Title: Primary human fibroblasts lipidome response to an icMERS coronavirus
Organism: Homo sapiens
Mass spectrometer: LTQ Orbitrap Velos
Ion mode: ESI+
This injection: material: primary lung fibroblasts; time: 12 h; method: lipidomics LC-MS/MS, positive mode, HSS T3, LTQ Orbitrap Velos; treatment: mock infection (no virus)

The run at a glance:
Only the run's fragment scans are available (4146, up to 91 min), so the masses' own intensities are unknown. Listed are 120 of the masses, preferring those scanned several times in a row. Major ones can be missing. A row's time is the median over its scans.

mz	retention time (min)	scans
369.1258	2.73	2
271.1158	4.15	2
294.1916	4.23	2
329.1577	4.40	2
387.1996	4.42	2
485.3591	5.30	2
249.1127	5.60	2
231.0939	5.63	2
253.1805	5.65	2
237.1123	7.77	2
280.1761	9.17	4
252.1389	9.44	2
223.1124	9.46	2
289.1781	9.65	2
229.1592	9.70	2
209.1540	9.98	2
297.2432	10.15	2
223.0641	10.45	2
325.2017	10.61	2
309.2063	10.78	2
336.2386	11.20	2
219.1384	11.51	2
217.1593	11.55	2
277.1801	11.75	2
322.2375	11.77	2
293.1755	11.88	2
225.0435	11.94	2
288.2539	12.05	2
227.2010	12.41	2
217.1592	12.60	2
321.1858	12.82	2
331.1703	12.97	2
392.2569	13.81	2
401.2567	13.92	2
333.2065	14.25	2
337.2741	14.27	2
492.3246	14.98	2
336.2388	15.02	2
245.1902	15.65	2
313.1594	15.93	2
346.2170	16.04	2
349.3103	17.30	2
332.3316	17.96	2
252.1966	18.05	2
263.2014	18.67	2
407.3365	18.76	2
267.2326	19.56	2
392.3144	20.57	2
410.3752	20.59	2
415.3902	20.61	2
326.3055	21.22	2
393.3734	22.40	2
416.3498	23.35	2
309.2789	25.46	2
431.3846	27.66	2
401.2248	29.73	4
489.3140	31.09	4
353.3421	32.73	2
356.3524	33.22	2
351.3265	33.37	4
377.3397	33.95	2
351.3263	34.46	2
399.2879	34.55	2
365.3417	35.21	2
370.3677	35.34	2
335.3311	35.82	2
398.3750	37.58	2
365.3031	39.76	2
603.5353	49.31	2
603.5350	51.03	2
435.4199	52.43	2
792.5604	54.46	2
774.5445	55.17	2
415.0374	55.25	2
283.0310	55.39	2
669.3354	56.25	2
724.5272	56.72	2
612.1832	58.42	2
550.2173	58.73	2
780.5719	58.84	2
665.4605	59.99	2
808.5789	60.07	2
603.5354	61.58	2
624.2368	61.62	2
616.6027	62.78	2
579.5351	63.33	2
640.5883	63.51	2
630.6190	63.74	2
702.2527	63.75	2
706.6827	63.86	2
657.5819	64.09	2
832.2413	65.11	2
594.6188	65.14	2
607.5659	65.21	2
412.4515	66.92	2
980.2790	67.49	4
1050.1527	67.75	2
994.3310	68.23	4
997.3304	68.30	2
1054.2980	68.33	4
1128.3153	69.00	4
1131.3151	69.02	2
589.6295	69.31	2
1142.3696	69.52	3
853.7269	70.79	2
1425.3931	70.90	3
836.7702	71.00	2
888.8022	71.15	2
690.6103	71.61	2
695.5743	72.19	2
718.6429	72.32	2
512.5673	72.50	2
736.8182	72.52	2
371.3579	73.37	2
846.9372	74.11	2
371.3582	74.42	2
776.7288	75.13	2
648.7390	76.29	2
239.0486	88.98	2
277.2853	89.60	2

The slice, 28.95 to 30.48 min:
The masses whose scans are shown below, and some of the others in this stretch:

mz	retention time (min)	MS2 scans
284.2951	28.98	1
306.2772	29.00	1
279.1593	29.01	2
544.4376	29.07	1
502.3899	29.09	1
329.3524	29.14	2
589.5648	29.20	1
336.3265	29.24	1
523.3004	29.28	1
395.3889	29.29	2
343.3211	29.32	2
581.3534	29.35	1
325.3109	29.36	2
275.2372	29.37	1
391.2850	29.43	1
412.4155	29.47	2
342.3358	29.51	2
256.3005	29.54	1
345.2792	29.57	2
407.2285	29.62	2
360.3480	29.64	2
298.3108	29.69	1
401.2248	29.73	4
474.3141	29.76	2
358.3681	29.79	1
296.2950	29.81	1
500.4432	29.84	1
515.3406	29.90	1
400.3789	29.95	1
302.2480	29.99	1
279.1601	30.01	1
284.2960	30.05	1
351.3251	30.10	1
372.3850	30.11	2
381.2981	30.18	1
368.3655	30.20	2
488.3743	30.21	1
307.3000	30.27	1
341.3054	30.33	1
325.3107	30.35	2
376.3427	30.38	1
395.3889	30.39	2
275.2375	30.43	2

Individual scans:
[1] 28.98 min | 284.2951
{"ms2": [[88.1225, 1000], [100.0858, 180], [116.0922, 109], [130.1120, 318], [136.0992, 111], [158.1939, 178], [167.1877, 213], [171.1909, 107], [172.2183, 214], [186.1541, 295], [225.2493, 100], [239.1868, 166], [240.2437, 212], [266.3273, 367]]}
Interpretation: Ion formula probably C18H38NO+. Some main peaks are unassigned, so the spectrum may be mixed.

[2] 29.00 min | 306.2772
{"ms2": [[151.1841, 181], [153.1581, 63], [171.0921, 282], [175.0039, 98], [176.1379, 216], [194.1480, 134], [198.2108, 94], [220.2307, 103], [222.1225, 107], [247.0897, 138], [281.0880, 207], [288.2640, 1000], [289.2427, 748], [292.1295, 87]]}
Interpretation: Ion formula probably C18H37NNaO+. This ion alone may not settle the call. Some main peaks are unassigned, so the spectrum may be mixed.

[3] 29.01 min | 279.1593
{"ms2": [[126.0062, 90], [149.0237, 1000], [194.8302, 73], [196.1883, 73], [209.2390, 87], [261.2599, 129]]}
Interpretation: C16H23O4+; most likely C16H22O4 as [M+H]+. No structure assigned. Likely class: Benzene and substituted derivatives.
Fragment ions:
m/z 149.0237 C8H5O3+

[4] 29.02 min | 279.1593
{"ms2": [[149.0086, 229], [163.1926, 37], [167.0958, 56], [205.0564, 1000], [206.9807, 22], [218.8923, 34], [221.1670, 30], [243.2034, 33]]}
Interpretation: The ion is C16H23O4+. A better scan would help confirm this. Some main peaks are unassigned, so the spectrum may be mixed.

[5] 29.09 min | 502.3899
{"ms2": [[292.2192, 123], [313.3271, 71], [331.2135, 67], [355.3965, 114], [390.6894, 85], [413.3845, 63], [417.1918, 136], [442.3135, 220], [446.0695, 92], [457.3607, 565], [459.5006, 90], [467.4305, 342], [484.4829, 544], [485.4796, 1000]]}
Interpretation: Ion formula probably C31H52NO4+. Some main peaks are unassigned, so the spectrum may be mixed.

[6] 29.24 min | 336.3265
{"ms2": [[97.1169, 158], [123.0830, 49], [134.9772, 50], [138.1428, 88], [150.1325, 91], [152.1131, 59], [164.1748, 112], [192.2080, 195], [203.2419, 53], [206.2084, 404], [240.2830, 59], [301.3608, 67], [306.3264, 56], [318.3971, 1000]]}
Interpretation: The ion is C22H42NO+. A better scan would help confirm this. Some main peaks are unassigned, so the spectrum may be mixed.

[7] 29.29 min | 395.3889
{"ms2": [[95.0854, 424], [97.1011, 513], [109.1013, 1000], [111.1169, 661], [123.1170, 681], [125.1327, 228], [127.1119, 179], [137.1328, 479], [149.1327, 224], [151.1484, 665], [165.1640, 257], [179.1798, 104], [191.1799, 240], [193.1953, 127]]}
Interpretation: C26H51O2+; most likely C26H50O2 as [M+H]+. No structure assigned.
Fragment ions:
m/z 193.1953 C14H25+
m/z 191.1799 C14H23+
m/z 179.1798 C13H23+
m/z 165.1640 C12H21+
m/z 151.1484 C11H19+
m/z 149.1327 C11H17+
m/z 137.1328 C10H17+
m/z 127.1119 C8H15O+
m/z 125.1327 C9H17+
m/z 123.1170 C9H15+
m/z 111.1169 C8H15+
m/z 109.1013 C8H13+
m/z 97.1011 C7H13+
m/z 95.0854 C7H11+

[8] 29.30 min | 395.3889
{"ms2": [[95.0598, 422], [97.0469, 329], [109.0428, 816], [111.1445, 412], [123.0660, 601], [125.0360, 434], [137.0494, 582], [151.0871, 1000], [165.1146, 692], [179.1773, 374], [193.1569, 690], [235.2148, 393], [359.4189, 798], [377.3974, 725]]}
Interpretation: The ion is C26H51O2+. A better scan would help confirm this. Some main peaks are unassigned, so the spectrum may be mixed.

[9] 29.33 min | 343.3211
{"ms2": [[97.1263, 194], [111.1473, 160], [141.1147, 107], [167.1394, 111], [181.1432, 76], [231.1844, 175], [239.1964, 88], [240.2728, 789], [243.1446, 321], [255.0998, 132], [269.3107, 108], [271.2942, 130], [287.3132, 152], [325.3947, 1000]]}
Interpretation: Ion formula probably C21H43O3+. Some main peaks are unassigned, so the spectrum may be mixed.

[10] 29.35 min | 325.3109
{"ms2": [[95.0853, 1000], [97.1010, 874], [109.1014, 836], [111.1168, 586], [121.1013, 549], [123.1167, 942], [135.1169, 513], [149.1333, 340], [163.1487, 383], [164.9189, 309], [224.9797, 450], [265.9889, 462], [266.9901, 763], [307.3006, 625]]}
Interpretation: Ion formula probably C21H41O2+.
Fragment ions:
m/z 307.3006 C21H39O+
m/z 163.1487 C12H19+
m/z 149.1333 C11H17+
m/z 135.1169 C10H15+
m/z 123.1167 C9H15+
m/z 121.1013 C9H13+
m/z 111.1168 C8H15+
m/z 109.1014 C8H13+
m/z 97.1010 C7H13+
m/z 95.0853 C7H11+

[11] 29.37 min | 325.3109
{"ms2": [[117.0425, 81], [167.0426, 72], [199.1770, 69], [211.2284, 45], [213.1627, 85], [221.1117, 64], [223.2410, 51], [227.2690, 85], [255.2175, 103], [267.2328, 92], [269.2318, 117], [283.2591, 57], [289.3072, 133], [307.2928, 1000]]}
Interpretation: Ion formula probably C21H41O2+. A better scan would help confirm this. Some main peaks are unassigned, so the spectrum may be mixed.

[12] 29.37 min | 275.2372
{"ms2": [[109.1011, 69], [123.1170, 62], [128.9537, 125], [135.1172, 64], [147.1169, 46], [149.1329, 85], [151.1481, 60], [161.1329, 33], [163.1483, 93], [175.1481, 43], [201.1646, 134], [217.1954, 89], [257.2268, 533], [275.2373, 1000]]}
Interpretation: The ion is C19H31O+.
Fragment ions:
m/z 275.2373 C19H31O+ precursor
m/z 257.2268 C19H29+
m/z 217.1954 C16H25+
m/z 201.1646 C15H21+
m/z 175.1481 C13H19+
m/z 163.1483 C12H19+
m/z 161.1329 C12H17+
m/z 151.1481 C11H19+
m/z 149.1329 C11H17+
m/z 147.1169 C11H15+
m/z 135.1172 C10H15+
m/z 123.1170 C9H15+
m/z 109.1011 C8H13+

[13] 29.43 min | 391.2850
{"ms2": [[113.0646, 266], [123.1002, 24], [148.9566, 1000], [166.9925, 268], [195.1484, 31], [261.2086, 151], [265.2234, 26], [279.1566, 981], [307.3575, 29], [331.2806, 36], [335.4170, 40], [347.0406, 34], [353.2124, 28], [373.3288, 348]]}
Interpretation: Ion formula probably C24H39O4+. Some main peaks are unassigned, so the spectrum may be mixed.

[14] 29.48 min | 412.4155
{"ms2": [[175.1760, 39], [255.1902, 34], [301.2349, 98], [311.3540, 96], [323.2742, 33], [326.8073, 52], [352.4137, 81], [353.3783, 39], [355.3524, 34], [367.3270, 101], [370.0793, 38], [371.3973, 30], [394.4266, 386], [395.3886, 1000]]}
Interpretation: C26H54NO2+; most likely C26H50O2 as [M+NH4]+. No structure assigned.
Fragment ions:
m/z 395.3886 C26H51O2+

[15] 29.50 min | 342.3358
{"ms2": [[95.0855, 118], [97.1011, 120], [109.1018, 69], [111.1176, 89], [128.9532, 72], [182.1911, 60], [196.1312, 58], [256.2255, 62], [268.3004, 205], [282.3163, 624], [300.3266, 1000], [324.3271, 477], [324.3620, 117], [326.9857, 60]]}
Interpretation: Ion formula probably C21H44NO2+.
Fragment ions:
m/z 324.3271 C21H42NO+
m/z 300.3266 C19H42NO+
m/z 282.3163 C19H40N+
m/z 268.3004 C18H38N+
m/z 182.1911 C12H24N+
m/z 111.1176 C8H15+
m/z 109.1018 C8H13+
m/z 97.1011 C7H13+
m/z 95.0855 C7H11+

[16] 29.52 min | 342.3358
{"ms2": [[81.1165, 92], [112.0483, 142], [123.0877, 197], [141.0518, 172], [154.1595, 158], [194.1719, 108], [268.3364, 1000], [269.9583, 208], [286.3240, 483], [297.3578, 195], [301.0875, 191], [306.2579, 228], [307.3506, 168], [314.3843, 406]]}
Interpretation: Ion formula probably C21H44NO2+. A better scan would help confirm this. Some main peaks are unassigned, so the spectrum may be mixed.

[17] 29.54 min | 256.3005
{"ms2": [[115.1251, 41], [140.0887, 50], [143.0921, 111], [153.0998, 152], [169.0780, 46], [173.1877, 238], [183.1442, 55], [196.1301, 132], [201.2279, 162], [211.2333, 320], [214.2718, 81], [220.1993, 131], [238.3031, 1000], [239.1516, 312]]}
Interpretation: Ion formula probably C17H38N+. Some main peaks are unassigned, so the spectrum may be mixed.

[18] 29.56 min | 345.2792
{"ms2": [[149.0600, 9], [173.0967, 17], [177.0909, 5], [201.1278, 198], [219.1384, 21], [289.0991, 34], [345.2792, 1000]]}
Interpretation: The ion is C23H37O2+.
Fragment ions:
m/z 345.2792 C23H37O2+ precursor
m/z 219.1384 C14H19O2+
m/z 201.1278 C14H17O+
m/z 173.0967 C12H13O+
m/z 149.0600 C9H9O2+

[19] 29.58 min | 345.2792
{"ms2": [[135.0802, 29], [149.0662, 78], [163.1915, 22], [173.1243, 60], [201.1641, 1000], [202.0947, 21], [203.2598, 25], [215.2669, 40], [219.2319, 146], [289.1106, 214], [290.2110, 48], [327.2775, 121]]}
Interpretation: Ion formula probably C23H37O2+.
Fragment ions:
m/z 201.1641 C15H21+

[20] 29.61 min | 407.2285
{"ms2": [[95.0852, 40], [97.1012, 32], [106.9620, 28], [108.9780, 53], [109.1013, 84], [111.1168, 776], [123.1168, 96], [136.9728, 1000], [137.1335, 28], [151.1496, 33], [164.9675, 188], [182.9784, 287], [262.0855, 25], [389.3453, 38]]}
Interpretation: C20H39O4S2+; most likely C20H38O4S2 as [M+H]+. No structure assigned.
Possible structures for C20H38O4S2 [M+H]+ (probability):
CCCCC(CC)COC(=O)CSSCC(=O)OCC(CC)CCCC 0.26
CC(C)CCCCCOC(=O)CSSCC(=O)OCCCCCC(C)C 0.12
octyl 2-[(2-octoxy-2-oxoethyl)disulfanyl]acetate, CCCCCCCCOC(=O)CSSCC(=O)OCCCCCCCC 0.06
none of these 0.56
Fragment ions:
m/z 182.9784 C4H7O4S2+
m/z 164.9675 C4H5O3S2+
m/z 136.9728 C3H5O2S2+
m/z 123.1168 C9H15+
m/z 111.1168 C8H15+
m/z 109.1013 C8H13+
m/z 108.9780 C2H5OS2+
m/z 95.0852 C7H11+

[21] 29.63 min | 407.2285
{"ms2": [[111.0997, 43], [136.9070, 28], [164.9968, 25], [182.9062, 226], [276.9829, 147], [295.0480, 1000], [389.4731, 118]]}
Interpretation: The ion is C20H39O4S2+. A better scan would help confirm this. Some main peaks are unassigned, so the spectrum may be mixed.

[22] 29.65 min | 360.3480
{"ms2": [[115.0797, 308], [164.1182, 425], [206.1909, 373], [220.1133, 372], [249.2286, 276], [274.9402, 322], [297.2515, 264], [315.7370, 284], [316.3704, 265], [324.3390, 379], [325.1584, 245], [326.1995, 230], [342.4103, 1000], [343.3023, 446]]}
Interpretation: Ion formula probably C21H46NO3+. Some main peaks are unassigned, so the spectrum may be mixed.

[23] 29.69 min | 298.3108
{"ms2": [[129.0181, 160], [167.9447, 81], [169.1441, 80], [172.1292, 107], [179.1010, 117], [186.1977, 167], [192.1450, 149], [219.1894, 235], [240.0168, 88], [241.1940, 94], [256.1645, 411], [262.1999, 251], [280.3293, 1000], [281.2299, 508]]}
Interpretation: Ion formula probably C19H40NO+. Some main peaks are unassigned, so the spectrum may be mixed.

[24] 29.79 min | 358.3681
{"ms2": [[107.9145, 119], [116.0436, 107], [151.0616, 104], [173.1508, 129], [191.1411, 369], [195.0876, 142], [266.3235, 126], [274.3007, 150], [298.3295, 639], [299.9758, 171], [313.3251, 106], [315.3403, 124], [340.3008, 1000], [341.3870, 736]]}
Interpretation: Ion formula probably C22H48NO2+. Some main peaks are unassigned, so the spectrum may be mixed.

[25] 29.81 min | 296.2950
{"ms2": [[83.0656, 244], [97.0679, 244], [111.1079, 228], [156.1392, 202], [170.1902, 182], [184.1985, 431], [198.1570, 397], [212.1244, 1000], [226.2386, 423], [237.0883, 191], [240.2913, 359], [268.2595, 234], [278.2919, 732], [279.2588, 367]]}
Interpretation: Ion formula probably C19H38NO+. Some main peaks are unassigned, so the spectrum may be mixed.

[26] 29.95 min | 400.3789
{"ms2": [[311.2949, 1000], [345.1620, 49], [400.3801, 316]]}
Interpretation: The ion is C24H50NO3+.
Fragment ions:
m/z 400.3801 C24H50NO3+ precursor
m/z 311.2949 C20H39O2+

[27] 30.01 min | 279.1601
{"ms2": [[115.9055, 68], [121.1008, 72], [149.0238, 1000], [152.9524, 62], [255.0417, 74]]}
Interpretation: C16H23O4+; most likely C16H22O4 as [M+H]+. No structure assigned. Likely class: Benzene and substituted derivatives.
Fragment ions:
m/z 149.0238 C8H5O3+
m/z 121.1008 C9H13+

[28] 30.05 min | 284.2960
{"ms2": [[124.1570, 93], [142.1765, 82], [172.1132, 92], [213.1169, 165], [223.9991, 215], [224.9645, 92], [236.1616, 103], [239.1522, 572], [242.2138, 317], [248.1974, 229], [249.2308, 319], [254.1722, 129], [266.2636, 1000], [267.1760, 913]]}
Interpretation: Ion formula probably C18H38NO+. A better scan would help confirm this. Some main peaks are unassigned, so the spectrum may be mixed.

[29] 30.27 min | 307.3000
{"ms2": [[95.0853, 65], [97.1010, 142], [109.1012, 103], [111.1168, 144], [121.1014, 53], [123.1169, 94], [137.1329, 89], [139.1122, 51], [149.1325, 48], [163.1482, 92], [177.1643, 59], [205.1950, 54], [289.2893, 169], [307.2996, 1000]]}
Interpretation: The ion is C21H39O+.
Fragment ions:
m/z 307.2996 C21H39O+ precursor
m/z 289.2893 C21H37+
m/z 205.1950 C15H25+
m/z 177.1643 C13H21+
m/z 163.1482 C12H19+
m/z 149.1325 C11H17+
m/z 139.1122 C9H15O+
m/z 137.1329 C10H17+
m/z 123.1169 C9H15+
m/z 121.1014 C9H13+
m/z 111.1168 C8H15+
m/z 109.1012 C8H13+
m/z 97.1010 C7H13+
m/z 95.0853 C7H11+

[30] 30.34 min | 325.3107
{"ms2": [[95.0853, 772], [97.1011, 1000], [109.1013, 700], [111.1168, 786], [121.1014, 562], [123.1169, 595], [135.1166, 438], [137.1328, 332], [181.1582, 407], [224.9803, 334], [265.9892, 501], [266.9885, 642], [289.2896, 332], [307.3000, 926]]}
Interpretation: The ion is C21H41O2+.
Fragment ions:
m/z 307.3000 C21H39O+
m/z 289.2896 C21H37+
m/z 181.1582 C12H21O+
m/z 137.1328 C10H17+
m/z 135.1166 C10H15+
m/z 123.1169 C9H15+
m/z 121.1014 C9H13+
m/z 111.1168 C8H15+
m/z 109.1013 C8H13+
m/z 97.1011 C7H13+
m/z 95.0853 C7H11+

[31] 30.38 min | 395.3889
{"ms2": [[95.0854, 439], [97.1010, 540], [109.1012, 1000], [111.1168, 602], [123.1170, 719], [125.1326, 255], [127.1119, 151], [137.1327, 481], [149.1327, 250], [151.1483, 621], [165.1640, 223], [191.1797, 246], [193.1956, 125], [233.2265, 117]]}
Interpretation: C26H51O2+; most likely C26H50O2 as [M+H]+. No structure assigned.
Fragment ions:
m/z 193.1956 C14H25+
m/z 191.1797 C14H23+
m/z 165.1640 C12H21+
m/z 151.1483 C11H19+
m/z 149.1327 C11H17+
m/z 137.1327 C10H17+
m/z 127.1119 C8H15O+
m/z 125.1326 C9H17+
m/z 123.1170 C9H15+
m/z 111.1168 C8H15+
m/z 109.1012 C8H13+
m/z 97.1010 C7H13+
m/z 95.0854 C7H11+

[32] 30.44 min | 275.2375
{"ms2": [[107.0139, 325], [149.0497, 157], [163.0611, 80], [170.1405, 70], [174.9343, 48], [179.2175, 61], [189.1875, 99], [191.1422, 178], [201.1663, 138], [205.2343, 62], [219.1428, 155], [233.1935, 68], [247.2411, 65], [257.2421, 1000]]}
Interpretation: The ion is C19H31O+. A better scan would help confirm this. Some main peaks are unassigned, so the spectrum may be mixed.

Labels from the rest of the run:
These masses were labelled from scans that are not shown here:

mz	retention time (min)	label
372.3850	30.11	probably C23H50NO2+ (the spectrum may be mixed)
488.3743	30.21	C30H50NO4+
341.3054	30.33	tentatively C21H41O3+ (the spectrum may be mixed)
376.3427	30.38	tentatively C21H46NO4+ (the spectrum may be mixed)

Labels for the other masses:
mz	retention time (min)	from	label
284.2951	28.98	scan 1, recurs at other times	tentatively C18H38NO+ (the spectrum may be mixed) (perhaps background, or a peak's tail)
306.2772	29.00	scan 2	tentatively C18H37NNaO+ (the spectrum may be mixed)
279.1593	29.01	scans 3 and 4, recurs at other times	probably C16H22O4 [M+H]+ (perhaps background, or a peak's tail)
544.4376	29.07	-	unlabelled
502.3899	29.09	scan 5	tentatively C31H52NO4+ (the spectrum may be mixed)
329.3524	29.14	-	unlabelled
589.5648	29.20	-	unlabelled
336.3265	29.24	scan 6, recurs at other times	probably C22H42NO+ (the spectrum may be mixed) (perhaps background, or a peak's tail)
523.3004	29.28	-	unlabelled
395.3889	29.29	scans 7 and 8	probably C26H50O2 [M+H]+
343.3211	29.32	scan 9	tentatively C21H43O3+ (the spectrum may be mixed)
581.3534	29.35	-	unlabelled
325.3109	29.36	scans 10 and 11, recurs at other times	tentatively C21H41O2+ (perhaps background, or a peak's tail)
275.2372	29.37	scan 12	C19H31O+
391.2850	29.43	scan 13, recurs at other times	tentatively C24H39O4+ (the spectrum may be mixed) (perhaps background, or a peak's tail)
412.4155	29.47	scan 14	probably C26H50O2 [M+NH4]+
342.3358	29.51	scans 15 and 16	tentatively C21H44NO2+
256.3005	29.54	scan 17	tentatively C17H38N+ (the spectrum may be mixed)
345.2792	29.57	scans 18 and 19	C23H37O2+
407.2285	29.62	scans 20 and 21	probably C20H38O4S2 [M+H]+
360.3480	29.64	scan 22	tentatively C21H46NO3+ (the spectrum may be mixed)
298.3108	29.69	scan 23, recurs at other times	tentatively C19H40NO+ (the spectrum may be mixed) (perhaps background, or a peak's tail)
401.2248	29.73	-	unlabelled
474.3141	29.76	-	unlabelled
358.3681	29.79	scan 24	tentatively C22H48NO2+ (the spectrum may be mixed)
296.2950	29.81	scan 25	tentatively C19H38NO+ (the spectrum may be mixed)
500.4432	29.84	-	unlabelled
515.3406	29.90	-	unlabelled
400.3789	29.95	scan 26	C24H50NO3+
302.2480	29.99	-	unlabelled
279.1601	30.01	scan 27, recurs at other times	probably C16H22O4 [M+H]+ (perhaps background, or a peak's tail)
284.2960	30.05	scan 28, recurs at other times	tentatively C18H38NO+ (the spectrum may be mixed) (perhaps background, or a peak's tail)
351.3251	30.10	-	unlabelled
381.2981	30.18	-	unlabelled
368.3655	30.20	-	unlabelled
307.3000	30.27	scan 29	C21H39O+
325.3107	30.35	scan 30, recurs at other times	C21H41O2+ (perhaps background, or a peak's tail)
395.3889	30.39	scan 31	probably C26H50O2 [M+H]+
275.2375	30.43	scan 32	probably C19H31O+ (the spectrum may be mixed)